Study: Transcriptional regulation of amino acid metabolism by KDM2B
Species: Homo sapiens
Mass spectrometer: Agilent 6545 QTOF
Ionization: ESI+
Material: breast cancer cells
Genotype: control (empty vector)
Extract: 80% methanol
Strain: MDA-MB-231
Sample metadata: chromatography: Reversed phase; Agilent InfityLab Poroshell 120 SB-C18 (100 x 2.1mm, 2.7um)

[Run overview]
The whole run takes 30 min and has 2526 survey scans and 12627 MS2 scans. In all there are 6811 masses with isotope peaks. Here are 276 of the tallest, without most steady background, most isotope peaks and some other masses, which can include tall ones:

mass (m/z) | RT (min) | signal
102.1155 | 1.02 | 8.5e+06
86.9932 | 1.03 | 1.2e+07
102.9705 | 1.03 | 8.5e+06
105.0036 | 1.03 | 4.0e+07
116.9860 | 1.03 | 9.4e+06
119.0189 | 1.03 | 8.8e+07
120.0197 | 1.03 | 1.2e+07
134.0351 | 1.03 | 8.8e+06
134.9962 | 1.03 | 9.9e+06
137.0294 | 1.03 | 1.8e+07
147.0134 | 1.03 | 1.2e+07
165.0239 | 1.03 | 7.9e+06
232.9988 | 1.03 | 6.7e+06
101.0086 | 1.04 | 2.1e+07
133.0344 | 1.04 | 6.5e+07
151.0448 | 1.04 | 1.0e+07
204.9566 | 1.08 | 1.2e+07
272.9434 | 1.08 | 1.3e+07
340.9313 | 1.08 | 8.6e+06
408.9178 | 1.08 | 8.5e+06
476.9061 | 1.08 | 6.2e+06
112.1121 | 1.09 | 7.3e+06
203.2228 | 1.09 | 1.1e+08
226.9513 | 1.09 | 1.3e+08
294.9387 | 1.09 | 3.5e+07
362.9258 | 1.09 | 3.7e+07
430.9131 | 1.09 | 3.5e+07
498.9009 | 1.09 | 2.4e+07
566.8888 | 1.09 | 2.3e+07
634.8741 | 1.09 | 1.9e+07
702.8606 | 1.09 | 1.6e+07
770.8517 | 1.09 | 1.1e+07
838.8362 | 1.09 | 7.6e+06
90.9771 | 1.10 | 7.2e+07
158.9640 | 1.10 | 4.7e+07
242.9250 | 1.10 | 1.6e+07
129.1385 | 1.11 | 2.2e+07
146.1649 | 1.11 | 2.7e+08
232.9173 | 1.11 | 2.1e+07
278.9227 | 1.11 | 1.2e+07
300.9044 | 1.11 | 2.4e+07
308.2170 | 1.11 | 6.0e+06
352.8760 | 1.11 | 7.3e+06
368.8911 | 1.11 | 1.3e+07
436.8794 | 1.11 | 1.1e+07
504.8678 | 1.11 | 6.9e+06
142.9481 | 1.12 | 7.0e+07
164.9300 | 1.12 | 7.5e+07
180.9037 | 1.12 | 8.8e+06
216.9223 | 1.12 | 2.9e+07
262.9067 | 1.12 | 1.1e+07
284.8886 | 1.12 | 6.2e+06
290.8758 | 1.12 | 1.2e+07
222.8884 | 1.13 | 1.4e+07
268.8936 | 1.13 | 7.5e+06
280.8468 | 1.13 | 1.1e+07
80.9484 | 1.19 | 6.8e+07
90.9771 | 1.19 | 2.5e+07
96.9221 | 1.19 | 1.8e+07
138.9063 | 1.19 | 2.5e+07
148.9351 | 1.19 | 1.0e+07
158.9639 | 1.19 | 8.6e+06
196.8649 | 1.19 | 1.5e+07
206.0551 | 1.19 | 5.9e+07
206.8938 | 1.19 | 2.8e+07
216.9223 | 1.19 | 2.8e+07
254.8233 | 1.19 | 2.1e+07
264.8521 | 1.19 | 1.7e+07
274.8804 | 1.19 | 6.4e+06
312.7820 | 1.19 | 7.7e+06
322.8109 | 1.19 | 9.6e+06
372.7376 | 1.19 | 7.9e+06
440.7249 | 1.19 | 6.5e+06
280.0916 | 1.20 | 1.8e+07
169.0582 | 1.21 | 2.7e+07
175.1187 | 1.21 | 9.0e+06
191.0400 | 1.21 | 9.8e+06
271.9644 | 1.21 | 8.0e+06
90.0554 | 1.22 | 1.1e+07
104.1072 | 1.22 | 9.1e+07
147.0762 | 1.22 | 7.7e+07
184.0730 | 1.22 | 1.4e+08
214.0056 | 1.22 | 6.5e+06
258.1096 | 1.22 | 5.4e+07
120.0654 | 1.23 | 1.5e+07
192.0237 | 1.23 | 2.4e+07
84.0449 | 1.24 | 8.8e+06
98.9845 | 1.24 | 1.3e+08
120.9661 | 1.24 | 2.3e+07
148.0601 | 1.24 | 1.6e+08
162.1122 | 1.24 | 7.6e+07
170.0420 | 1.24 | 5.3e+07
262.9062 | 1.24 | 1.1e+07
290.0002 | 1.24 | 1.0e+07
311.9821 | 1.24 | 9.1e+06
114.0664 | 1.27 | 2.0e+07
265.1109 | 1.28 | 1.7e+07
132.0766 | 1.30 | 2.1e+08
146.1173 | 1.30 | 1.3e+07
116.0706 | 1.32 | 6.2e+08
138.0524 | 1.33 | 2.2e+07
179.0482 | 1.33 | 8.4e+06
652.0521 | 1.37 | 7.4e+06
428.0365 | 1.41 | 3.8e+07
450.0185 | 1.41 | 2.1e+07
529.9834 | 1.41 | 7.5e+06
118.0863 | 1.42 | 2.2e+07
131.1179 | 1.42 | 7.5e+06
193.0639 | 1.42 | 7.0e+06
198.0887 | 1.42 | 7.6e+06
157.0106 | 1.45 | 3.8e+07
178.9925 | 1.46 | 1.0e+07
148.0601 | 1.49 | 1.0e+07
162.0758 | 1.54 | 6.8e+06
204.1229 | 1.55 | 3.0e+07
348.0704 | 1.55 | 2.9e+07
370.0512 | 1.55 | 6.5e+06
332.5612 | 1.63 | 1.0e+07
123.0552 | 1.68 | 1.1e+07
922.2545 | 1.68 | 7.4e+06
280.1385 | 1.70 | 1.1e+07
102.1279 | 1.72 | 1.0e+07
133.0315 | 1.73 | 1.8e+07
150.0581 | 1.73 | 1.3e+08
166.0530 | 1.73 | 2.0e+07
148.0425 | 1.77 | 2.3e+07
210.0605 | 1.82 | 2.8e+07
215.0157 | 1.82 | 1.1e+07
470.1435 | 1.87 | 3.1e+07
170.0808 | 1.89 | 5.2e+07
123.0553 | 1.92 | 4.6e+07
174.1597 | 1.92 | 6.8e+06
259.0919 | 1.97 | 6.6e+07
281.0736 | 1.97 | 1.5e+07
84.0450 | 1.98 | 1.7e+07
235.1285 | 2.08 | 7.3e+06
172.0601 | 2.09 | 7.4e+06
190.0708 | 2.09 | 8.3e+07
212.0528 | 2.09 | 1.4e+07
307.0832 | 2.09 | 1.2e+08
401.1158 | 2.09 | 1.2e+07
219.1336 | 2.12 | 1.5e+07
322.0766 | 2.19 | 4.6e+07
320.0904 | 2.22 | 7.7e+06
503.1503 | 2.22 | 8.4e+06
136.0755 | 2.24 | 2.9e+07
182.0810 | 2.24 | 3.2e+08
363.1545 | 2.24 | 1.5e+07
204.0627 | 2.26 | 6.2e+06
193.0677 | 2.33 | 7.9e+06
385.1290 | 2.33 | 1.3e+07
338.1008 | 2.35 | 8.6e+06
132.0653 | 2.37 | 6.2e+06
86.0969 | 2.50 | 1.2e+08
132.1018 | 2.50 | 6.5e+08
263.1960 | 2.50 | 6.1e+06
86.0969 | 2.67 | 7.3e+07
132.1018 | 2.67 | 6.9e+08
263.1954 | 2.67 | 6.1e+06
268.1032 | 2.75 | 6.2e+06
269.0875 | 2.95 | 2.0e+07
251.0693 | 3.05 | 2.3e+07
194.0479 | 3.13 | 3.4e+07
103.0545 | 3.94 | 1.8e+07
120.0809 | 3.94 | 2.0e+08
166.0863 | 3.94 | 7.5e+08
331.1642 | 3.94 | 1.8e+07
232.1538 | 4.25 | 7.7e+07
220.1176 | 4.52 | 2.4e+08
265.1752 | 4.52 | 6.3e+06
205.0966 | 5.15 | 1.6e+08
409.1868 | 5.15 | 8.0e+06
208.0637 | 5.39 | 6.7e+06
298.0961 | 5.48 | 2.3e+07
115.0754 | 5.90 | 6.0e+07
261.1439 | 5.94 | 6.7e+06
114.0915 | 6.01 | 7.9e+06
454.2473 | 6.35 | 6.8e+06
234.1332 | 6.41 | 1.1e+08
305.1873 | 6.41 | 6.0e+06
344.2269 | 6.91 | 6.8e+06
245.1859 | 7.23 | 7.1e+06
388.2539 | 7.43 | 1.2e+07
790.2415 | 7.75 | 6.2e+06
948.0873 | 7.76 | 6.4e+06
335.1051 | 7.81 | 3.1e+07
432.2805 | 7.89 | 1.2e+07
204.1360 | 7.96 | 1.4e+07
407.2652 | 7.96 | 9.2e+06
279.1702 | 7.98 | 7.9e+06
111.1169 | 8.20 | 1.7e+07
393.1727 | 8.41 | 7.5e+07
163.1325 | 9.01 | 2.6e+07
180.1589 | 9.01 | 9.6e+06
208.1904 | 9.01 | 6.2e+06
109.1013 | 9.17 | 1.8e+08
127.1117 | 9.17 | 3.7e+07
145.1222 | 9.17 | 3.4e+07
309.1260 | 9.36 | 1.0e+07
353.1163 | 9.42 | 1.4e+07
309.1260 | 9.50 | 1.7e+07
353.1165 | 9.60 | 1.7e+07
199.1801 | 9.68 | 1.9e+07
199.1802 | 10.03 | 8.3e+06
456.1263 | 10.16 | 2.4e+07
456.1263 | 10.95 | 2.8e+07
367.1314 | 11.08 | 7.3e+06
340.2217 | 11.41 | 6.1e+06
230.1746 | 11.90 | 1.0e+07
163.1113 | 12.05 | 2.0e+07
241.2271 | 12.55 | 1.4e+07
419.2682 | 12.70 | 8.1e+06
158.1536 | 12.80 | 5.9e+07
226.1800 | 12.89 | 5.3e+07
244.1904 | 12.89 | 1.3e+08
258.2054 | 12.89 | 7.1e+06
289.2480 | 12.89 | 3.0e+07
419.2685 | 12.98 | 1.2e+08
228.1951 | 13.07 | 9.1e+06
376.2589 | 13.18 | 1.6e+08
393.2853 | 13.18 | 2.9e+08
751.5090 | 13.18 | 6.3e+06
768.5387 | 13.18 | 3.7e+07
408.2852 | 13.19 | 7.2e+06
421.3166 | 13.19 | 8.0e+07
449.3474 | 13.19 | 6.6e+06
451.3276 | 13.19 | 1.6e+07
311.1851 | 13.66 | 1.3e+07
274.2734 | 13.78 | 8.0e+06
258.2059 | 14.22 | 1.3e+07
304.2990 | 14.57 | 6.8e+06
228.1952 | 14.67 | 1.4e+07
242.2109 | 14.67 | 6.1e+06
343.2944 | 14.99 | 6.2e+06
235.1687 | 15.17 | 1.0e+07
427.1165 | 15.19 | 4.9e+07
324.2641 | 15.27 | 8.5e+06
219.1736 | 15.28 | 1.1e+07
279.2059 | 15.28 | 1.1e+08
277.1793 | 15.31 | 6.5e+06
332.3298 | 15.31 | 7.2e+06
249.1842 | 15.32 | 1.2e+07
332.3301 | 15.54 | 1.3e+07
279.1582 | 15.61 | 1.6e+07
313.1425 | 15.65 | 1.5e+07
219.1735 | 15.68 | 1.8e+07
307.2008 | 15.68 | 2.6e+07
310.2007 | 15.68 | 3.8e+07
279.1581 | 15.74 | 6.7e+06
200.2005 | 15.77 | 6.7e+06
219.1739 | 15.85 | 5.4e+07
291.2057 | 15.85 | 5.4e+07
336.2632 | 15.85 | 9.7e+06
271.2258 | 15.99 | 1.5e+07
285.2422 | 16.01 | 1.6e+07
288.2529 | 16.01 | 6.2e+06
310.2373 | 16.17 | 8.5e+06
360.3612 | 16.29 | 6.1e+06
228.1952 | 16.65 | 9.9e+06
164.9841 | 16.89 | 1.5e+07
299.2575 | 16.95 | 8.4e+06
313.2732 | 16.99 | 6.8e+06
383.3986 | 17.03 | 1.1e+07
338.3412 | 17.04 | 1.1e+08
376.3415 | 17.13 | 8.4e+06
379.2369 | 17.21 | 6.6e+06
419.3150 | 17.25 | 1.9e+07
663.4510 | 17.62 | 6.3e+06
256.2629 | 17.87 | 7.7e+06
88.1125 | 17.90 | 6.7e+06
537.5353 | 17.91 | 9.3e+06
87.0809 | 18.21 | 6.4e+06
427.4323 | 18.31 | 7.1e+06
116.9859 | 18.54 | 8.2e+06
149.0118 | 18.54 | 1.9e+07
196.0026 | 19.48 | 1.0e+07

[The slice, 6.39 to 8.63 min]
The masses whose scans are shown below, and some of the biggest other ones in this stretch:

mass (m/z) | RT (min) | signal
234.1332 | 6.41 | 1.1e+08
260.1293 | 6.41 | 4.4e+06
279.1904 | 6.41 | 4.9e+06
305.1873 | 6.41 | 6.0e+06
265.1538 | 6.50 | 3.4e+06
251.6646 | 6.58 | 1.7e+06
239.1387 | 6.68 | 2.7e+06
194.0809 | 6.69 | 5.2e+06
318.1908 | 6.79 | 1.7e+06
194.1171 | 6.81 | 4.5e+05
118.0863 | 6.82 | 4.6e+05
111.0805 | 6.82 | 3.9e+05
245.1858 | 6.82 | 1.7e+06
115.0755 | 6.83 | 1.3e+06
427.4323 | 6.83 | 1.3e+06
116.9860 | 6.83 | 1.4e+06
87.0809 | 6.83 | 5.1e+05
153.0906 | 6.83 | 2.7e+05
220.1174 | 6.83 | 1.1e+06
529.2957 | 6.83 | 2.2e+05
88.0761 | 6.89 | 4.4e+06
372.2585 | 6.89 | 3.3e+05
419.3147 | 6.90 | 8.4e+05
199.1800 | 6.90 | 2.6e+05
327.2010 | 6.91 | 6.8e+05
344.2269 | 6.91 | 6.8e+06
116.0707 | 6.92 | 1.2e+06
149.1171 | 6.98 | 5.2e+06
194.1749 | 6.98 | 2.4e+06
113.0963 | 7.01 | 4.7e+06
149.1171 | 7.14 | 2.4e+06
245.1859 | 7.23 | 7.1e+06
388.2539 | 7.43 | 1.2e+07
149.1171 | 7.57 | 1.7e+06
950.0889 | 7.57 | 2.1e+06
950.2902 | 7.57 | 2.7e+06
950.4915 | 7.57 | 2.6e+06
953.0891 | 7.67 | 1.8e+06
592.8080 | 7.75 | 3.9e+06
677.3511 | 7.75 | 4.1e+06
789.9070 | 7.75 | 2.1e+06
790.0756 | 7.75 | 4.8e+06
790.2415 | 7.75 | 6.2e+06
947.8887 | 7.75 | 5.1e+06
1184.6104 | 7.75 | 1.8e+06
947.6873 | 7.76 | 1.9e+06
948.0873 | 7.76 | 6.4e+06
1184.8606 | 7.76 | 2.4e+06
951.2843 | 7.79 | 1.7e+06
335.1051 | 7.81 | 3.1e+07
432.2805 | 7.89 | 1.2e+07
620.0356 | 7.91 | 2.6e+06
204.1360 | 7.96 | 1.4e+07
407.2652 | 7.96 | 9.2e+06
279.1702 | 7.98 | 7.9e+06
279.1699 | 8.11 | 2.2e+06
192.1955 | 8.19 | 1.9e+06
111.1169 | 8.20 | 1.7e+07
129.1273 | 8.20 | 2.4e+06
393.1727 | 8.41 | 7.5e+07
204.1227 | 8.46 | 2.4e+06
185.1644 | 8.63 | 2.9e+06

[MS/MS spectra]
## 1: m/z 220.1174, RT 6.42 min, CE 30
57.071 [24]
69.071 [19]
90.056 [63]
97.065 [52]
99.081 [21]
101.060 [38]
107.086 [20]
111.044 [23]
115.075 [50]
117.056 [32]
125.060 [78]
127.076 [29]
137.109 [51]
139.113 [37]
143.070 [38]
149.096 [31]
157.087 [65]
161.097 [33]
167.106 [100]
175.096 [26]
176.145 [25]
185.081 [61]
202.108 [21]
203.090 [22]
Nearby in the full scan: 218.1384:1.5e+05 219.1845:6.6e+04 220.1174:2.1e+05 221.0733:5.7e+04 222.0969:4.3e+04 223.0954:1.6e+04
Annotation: The ion is C9H18NO5+. Confidence 0.99.
Fragment ions: 202.108 = C9H16NO4+ (loss of H2O); 185.081 = C9H13O4+ (loss of H2O + NH3); 175.096 = C8H15O4+ (loss of CH3NO); 157.087 = C8H13O3+ (loss of CH5NO2); 143.070 = C7H11O3+ (loss of C2H7NO2); 127.076 = C7H11O2+ (loss of C2H7NO3); 125.060 = C7H9O2+; 117.056 = C5H9O3+; 115.075 = C6H11O2+; 111.044 = C6H7O2+; 107.086 = C8H11+; 101.060 = C5H9O2+; 99.081 = C6H11O+; 97.065 = C6H9O+; 69.071 = C5H9+; 57.071 = C4H9+

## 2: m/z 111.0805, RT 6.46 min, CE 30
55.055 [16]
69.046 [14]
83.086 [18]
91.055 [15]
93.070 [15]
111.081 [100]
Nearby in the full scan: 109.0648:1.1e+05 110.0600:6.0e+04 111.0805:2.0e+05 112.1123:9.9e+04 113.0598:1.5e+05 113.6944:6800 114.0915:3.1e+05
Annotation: Best ion formula, uncertain: C7H11O+. Confidence 0.89.
Ranked candidates for C7H10O [M+H]+: 2,4-dimethylcyclopent-2-en-1-one, CC1=CC(C)CC1=O (0.14); 2,3-dimethylcyclopent-3-en-1-one, CC1=CCC(=O)C1C (0.07); 1-(1,2-dimethylcycloprop-2-en-1-yl)ethanone, CC(=O)C1(C)C=C1C (0.04); 3-methylidenecyclopentane-1-carbaldehyde, C=C1CCC(C=O)C1 (0.04); 2,3-Dimethyl-2-cyclopenten-1-one, CC1=C(C)C(=O)CC1 (0.03); something else (0.68)
Fragment ions: 111.081 = C7H11O+ (precursor); 93.070 = C7H9+ (loss of H2O); 83.086 = C6H11+ (loss of CO); 55.055 = C4H7+ (loss of C3H4O)

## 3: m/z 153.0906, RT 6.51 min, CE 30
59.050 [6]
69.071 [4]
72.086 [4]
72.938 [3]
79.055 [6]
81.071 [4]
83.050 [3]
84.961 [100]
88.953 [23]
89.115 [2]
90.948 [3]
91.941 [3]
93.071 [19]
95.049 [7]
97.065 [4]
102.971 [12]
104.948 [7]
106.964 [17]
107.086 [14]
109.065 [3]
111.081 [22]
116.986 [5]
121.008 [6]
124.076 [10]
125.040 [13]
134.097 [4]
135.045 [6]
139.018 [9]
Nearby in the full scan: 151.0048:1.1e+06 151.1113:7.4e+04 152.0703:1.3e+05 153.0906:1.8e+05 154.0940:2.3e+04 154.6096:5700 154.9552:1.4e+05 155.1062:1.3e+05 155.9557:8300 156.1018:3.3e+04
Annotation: C9H13O2+; most likely C9H12O2 as [M+H]+. No structure assigned. Some main peaks are unassigned, so the spectrum may be mixed.

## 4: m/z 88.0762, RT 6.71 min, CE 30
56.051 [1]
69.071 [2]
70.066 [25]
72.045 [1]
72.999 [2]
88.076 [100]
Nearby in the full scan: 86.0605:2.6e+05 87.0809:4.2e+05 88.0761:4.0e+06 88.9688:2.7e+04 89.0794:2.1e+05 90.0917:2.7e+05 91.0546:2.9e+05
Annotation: Mass differences fit H2O to 70.066. Formula: undetermined. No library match.

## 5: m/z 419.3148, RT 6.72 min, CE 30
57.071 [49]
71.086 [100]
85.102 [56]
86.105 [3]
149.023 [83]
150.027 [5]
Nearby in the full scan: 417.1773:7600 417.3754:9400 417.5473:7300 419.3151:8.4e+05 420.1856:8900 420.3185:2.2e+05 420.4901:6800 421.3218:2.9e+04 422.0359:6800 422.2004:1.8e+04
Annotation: By mass alone: 85.102 C6H13+, 71.086 C5H11+. Formula: undetermined. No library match.

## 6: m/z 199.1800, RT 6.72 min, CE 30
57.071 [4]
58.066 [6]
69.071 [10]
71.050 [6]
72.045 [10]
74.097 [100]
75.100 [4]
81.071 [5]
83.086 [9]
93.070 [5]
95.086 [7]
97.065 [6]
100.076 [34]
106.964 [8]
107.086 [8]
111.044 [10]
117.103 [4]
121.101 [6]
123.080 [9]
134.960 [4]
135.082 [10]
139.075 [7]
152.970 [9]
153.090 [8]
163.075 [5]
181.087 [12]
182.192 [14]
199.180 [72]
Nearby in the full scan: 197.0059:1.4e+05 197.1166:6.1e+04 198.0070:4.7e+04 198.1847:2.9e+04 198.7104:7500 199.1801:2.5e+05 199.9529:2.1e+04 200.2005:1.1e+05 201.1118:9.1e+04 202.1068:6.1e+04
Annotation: C11H23N2O+; most likely C11H22N2O as [M+H]+. No structure assigned. Confidence 0.89. Class: Organic carbonic acids and derivatives.
Ranked candidates for C11H22N2O [M+H]+: 3-cyclohexyl-1,1-diethylurea, CCN(CC)C(=O)NC1CCCCC1 (0.42); 3-(cyclopentylmethyl)-1,1-diethylurea, CCN(CC)C(=O)NCC1CCCC1 (0.06); something else (0.52)
Fragment ions: 199.180 = C11H23N2O+ (precursor); 121.101 = C9H13+; 117.103 = C5H13N2O+ (loss of C6H10); 107.086 = C8H11+; 100.076 = C5H10NO+ (loss of C6H13N); 97.065 = C6H9O+; 95.086 = C7H11+; 93.070 = C7H9+; 83.086 = C6H11+; 81.071 = C6H9+; 74.097 = C4H12N+; 72.045 = C3H6NO+; 71.050 = C4H7O+; 69.071 = C5H9+; 58.066 = C3H8N+; 57.071 = C4H9+

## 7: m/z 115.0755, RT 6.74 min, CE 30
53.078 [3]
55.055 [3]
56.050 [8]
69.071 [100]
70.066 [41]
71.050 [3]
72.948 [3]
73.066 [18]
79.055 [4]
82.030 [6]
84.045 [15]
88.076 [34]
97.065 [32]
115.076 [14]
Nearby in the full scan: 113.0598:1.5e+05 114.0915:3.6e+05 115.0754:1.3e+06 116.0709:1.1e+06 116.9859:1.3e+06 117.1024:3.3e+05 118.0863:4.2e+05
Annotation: Mass differences fit H2O to 97.065, C2H2O to 73.066, CH2O2 to 69.071. By mass alone: 97.065 C6H9O+, 73.066 C4H9O+, 69.071 C5H9+, 56.050 C3H6N+. Formula: undetermined. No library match.

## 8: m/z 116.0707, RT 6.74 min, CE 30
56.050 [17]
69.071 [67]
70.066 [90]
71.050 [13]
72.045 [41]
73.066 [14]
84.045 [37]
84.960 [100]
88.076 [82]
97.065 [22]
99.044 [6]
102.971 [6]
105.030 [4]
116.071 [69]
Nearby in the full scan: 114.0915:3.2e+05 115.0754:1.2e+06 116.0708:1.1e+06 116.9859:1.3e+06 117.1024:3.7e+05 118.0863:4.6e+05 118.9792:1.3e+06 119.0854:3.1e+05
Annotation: C5H10NO2+; most likely C5H9NO2 as [M+H]+. No structure assigned. Confidence 0.74.
Fragment ions: 116.071 = C5H10NO2+ (precursor); 99.044 = C5H7O2+ (loss of NH3); 88.076 = C4H10NO+ (loss of CO); 84.045 = C4H6NO+ (loss of CH4O); 73.066 = C4H9O+ (loss of HNCO); 72.045 = C3H6NO+ (loss of C2H4O); 71.050 = C4H7O+ (loss of CH3NO); 70.066 = C4H8N+ (loss of CH2O2); 56.050 = C3H6N+ (loss of C2H4O2)

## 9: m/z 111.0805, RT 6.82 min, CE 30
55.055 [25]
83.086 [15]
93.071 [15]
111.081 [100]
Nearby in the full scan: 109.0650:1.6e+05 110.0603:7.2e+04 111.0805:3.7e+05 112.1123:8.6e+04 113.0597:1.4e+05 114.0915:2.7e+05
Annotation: C7H11O+; most likely C7H10O as [M+H]+. No structure assigned. Confidence 0.75.
Ranked candidates: Cyclohexanecarboxylic acid, O=C(O)C1CCCCC1 as [M+H-H2O]+ (0.17); 2-methylhexa-2,4-dienal, CC=CC=C(C)C=O as [M+H]+ (0.04); something else (0.79)
Fragment ions: 111.081 = C7H11O+ (precursor); 93.071 = C7H9+ (loss of H2O); 83.086 = C6H11+ (loss of CO); 55.055 = C4H7+ (loss of C3H4O)

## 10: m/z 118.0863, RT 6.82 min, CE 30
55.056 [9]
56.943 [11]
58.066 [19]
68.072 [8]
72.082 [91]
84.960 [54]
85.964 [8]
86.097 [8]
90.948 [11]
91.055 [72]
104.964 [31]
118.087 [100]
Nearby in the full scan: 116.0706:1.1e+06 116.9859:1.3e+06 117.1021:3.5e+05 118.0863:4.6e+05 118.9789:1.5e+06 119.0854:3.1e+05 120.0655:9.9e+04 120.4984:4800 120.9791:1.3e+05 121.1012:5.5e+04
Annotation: The ion is C5H12NO2+.

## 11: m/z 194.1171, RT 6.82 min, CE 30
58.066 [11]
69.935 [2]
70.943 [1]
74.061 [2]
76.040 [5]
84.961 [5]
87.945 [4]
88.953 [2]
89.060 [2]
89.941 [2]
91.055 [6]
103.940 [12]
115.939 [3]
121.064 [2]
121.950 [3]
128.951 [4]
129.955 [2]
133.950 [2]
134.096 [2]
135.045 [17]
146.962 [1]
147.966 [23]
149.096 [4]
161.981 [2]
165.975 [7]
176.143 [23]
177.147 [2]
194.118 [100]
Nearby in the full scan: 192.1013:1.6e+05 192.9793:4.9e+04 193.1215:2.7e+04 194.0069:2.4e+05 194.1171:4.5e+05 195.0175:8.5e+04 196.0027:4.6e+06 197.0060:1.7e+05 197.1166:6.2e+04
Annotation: The ion is C11H16NO2+. A better scan would help confirm this.

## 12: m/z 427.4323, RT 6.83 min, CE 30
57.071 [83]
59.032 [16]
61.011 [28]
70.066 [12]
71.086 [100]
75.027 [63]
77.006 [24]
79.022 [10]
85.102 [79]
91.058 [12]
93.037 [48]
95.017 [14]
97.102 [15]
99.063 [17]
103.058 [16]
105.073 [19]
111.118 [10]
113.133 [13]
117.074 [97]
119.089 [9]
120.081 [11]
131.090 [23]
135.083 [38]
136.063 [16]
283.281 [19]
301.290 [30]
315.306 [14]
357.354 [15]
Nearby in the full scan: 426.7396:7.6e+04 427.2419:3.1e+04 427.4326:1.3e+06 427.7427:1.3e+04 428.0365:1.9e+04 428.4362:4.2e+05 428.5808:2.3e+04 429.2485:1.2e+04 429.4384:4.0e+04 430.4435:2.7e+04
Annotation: By mass alone: 120.081 C8H10N+, 113.133 C8H17+, 111.118 C8H15+, 97.102 C7H13+, 85.102 C6H13+, 71.086 C5H11+. Formula: undetermined. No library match.

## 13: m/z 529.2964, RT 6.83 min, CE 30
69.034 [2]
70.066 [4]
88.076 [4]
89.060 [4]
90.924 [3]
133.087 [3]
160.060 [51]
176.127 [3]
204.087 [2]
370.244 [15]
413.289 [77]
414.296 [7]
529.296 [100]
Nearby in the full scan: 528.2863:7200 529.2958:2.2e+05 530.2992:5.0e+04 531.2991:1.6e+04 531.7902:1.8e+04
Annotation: Best ion formula, uncertain: C22H45N2O12+.

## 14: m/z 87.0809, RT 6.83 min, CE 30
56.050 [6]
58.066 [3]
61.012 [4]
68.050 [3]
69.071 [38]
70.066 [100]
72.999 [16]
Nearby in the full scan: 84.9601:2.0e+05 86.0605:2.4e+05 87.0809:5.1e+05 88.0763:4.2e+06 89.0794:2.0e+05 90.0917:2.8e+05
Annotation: Mass differences fit H2O to 69.071. By mass alone: 69.071 C5H9+, 56.050 C3H6N+. Formula: undetermined. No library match.

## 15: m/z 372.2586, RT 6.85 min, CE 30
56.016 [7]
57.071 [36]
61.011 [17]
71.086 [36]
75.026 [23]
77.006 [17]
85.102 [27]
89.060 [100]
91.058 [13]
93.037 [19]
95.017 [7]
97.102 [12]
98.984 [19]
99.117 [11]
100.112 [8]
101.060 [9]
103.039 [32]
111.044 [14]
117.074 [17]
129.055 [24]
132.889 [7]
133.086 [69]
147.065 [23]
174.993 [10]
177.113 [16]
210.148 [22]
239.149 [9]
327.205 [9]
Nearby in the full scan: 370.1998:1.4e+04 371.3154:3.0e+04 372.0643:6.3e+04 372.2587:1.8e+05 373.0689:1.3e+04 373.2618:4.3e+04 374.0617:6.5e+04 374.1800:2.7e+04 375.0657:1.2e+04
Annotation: Best ion formula, uncertain: C16H38NO8+. This spectrum alone may not be enough to confirm it. Confidence 0.68.
Ranked candidates for C16H34O8 [M+NH4]+: CCOCCOCCOCCOCCOCCOCCOCCO (0.45); something else (0.55)
Fragment ions: 239.149 = C10H23O6+; 177.113 = C8H17O4+; 147.065 = C6H11O4+; 133.086 = C6H13O3+; 129.055 = C6H9O3+; 111.044 = C6H7O2+; 103.039 = C4H7O3+; 101.060 = C5H9O2+; 99.117 = C7H15+; 97.102 = C7H13+; 89.060 = C4H9O2+; 85.102 = C6H13+; 71.086 = C5H11+; 57.071 = C4H9+

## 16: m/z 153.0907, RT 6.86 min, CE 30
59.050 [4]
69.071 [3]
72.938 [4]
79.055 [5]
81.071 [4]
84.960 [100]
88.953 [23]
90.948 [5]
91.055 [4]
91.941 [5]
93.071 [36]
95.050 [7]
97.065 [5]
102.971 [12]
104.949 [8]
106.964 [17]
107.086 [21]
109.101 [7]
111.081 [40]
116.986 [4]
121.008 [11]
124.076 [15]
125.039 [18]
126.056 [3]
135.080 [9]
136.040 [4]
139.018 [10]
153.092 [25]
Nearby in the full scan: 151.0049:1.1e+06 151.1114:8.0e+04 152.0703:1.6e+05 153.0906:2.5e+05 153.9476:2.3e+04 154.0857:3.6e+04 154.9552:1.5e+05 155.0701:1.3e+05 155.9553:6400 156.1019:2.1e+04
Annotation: C9H13O2+; most likely C9H12O2 as [M+H]+. No structure assigned. Some main peaks are unassigned, so the spectrum may be mixed.

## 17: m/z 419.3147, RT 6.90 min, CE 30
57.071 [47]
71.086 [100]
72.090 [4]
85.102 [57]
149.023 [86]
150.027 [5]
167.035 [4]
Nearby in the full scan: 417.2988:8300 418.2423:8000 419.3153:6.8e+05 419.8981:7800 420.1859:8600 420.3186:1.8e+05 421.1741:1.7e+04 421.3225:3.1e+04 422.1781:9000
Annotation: By mass alone: 85.102 C6H13+, 71.086 C5H11+. Formula: undetermined. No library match.

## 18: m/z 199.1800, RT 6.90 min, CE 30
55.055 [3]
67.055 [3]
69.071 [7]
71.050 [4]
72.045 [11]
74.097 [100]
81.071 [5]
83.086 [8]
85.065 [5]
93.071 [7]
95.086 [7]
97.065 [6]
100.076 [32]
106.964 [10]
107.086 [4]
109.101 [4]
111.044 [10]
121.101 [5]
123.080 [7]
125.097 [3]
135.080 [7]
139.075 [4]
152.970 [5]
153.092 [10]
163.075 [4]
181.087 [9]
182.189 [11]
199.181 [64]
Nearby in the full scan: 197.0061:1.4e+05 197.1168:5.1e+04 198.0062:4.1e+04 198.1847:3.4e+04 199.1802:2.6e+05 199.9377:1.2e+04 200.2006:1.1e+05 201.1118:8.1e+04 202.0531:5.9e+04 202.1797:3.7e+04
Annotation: C11H23N2O+; most likely C11H22N2O as [M+H]+. No structure assigned. Confidence 0.90. Class: Organic carbonic acids and derivatives.
Ranked candidates for C11H22N2O [M+H]+: 3-cyclohexyl-1,1-diethylurea, CCN(CC)C(=O)NC1CCCCC1 (0.42); 3-(cyclopentylmethyl)-1,1-diethylurea, CCN(CC)C(=O)NCC1CCCC1 (0.06); something else (0.52)
Fragment ions: 199.181 = C11H23N2O+ (precursor); 121.101 = C9H13+; 107.086 = C8H11+; 100.076 = C5H10NO+ (loss of C6H13N); 97.065 = C6H9O+; 95.086 = C7H11+; 93.071 = C7H9+; 85.065 = C5H9O+; 83.086 = C6H11+; 81.071 = C6H9+; 74.097 = C4H12N+; 72.045 = C3H6NO+; 71.050 = C4H7O+; 69.071 = C5H9+

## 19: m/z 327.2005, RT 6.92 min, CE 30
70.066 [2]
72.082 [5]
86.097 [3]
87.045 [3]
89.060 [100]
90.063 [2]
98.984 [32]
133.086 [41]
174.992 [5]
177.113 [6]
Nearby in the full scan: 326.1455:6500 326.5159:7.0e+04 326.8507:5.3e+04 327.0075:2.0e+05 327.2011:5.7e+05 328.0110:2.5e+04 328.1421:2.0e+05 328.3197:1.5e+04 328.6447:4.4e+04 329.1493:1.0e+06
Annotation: Best structure, with high confidence: heptaethylene glycol, OCCOCCOCCOCCOCCOCCOCCO (C14H30O8, [M+H]+). Confidence 0.95. Class: Organooxygen compounds.
Ranked candidates for C14H30O8 [M+H]+: heptaethylene glycol, OCCOCCOCCOCCOCCOCCOCCO (0.95); something else (0.05)
Fragment ions: 177.113 = C8H17O4+; 133.086 = C6H13O3+; 89.060 = C4H9O2+

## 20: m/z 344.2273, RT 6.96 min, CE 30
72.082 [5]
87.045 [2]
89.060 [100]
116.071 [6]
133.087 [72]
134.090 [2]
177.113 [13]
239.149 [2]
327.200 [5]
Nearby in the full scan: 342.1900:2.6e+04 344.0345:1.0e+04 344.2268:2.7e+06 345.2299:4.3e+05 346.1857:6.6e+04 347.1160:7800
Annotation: Appears at about the same time as scan 19, and together they fit one molecule, C14H30O8, as [M+H]+ there and [M+NH4]+ here. Best structure, with high confidence: heptaethylene glycol, OCCOCCOCCOCCOCCOCCOCCO (C14H30O8, [M+NH4]+). Confidence 0.96. Class: Organooxygen compounds.
Ranked candidates for C14H30O8 [M+NH4]+: heptaethylene glycol, OCCOCCOCCOCCOCCOCCOCCO (0.96); something else (0.04)
Fragment ions: 177.113 = C8H17O4+; 133.087 = C6H13O3+; 89.060 = C4H9O2+

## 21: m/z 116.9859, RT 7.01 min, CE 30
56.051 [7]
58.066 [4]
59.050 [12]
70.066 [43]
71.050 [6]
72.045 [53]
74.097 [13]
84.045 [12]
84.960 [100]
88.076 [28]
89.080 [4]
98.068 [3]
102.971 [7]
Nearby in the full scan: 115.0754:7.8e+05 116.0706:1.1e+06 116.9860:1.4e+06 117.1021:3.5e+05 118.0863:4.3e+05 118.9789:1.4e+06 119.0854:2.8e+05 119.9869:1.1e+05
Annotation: Mass differences fit CH4O to 84.960. Formula: undetermined. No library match.

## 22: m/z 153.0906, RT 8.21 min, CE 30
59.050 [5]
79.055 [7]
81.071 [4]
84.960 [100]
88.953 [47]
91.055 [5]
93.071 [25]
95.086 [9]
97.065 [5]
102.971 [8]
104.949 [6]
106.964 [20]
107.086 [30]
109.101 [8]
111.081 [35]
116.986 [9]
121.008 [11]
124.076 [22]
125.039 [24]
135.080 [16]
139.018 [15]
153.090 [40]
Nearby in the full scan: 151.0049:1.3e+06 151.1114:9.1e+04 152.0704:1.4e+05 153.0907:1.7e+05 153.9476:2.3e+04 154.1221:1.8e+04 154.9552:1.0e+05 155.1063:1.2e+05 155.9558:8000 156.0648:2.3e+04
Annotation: C9H13O2+; most likely C9H12O2 as [M+H]+. No structure assigned. Some main peaks are unassigned, so the spectrum may be mixed.

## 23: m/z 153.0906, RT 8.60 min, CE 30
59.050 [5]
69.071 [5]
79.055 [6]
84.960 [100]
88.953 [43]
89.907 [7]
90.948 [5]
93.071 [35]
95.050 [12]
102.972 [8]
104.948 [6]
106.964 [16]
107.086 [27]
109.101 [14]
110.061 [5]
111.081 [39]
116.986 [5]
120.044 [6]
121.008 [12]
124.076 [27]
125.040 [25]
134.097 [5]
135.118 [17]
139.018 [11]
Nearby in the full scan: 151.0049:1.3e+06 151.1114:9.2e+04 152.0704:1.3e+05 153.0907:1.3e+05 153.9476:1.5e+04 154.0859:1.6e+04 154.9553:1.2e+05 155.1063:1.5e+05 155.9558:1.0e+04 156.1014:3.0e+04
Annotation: C9H13O2+; most likely C9H12O2 as [M+H]+. No structure assigned. Some main peaks are unassigned, so the spectrum may be mixed.

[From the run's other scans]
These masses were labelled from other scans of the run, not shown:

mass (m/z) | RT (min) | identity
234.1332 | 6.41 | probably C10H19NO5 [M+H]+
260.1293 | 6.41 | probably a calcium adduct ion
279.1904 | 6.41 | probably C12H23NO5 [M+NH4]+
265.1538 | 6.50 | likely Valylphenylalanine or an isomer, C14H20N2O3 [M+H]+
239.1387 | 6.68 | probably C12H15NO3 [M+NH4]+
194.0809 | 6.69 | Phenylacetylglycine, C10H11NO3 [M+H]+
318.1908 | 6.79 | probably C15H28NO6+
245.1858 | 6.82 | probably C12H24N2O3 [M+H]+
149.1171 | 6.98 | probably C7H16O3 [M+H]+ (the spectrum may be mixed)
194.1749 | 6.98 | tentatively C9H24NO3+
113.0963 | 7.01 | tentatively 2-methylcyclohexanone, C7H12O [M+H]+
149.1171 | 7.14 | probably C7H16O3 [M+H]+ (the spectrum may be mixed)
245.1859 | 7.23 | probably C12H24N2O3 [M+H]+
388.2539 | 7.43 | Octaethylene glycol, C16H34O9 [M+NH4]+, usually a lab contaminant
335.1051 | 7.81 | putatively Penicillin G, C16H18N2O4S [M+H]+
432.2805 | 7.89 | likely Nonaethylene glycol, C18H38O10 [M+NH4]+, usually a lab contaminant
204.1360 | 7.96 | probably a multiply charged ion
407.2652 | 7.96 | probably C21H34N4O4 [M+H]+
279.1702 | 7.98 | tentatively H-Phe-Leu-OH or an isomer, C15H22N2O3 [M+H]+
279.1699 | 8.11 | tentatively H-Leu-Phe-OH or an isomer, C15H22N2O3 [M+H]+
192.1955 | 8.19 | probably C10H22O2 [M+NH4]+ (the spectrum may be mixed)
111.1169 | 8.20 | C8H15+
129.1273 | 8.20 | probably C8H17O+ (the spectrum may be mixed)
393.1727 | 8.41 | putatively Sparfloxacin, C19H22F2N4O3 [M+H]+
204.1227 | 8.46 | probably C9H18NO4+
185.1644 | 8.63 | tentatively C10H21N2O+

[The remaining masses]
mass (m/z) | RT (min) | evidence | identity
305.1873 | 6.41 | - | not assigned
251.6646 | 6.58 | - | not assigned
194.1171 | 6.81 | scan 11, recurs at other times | probably C11H16NO2+ (perhaps background, or a peak's tail)
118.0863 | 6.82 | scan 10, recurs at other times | probably C5H12NO2+ (perhaps background, or a peak's tail)
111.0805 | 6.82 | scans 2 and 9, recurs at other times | probably C7H10O [M+H]+ (perhaps background, or a peak's tail)
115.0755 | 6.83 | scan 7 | not assigned
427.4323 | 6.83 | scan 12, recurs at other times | not assigned (perhaps background, or a peak's tail)
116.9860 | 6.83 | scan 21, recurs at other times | not assigned (perhaps background, or a peak's tail)
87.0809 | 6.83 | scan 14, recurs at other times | not assigned (perhaps background, or a peak's tail)
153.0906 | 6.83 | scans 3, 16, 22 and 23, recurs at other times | probably C9H12O2 [M+H]+ (the spectrum may be mixed) (perhaps background, or a peak's tail)
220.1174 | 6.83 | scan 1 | C9H18NO5+
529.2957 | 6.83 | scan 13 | tentatively C22H45N2O12+
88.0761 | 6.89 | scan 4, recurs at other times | not assigned (perhaps background, or a peak's tail)
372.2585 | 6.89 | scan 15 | tentatively C16H38NO8+
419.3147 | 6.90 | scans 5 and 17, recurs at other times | not assigned (perhaps background, or a peak's tail)
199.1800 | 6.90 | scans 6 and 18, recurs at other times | probably C11H22N2O [M+H]+ (perhaps background, or a peak's tail)
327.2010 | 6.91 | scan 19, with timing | probably [M+H]+ of the molecule that gives 344.2269 (heptaethylene glycol), usually a lab contaminant
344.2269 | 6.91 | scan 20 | heptaethylene glycol, C14H30O8 [M+NH4]+, usually a lab contaminant
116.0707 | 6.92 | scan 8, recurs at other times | probably C5H9NO2 [M+H]+ (perhaps background, or a peak's tail)
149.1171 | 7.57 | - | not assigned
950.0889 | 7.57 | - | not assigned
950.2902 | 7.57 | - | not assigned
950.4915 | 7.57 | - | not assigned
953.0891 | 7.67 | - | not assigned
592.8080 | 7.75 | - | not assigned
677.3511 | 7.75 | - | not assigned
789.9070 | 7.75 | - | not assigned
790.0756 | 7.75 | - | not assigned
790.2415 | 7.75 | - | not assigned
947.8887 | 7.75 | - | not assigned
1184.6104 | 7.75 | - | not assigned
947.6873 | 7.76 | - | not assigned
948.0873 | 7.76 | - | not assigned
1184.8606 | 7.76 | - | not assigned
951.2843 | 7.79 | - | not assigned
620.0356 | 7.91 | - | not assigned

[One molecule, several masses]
- At 6.91 min, 2 masses probably come from one molecule, heptaethylene glycol (C14H30O8), usually a lab contaminant: 344.2269 [M+NH4]+ and 327.2010 [M+H]+.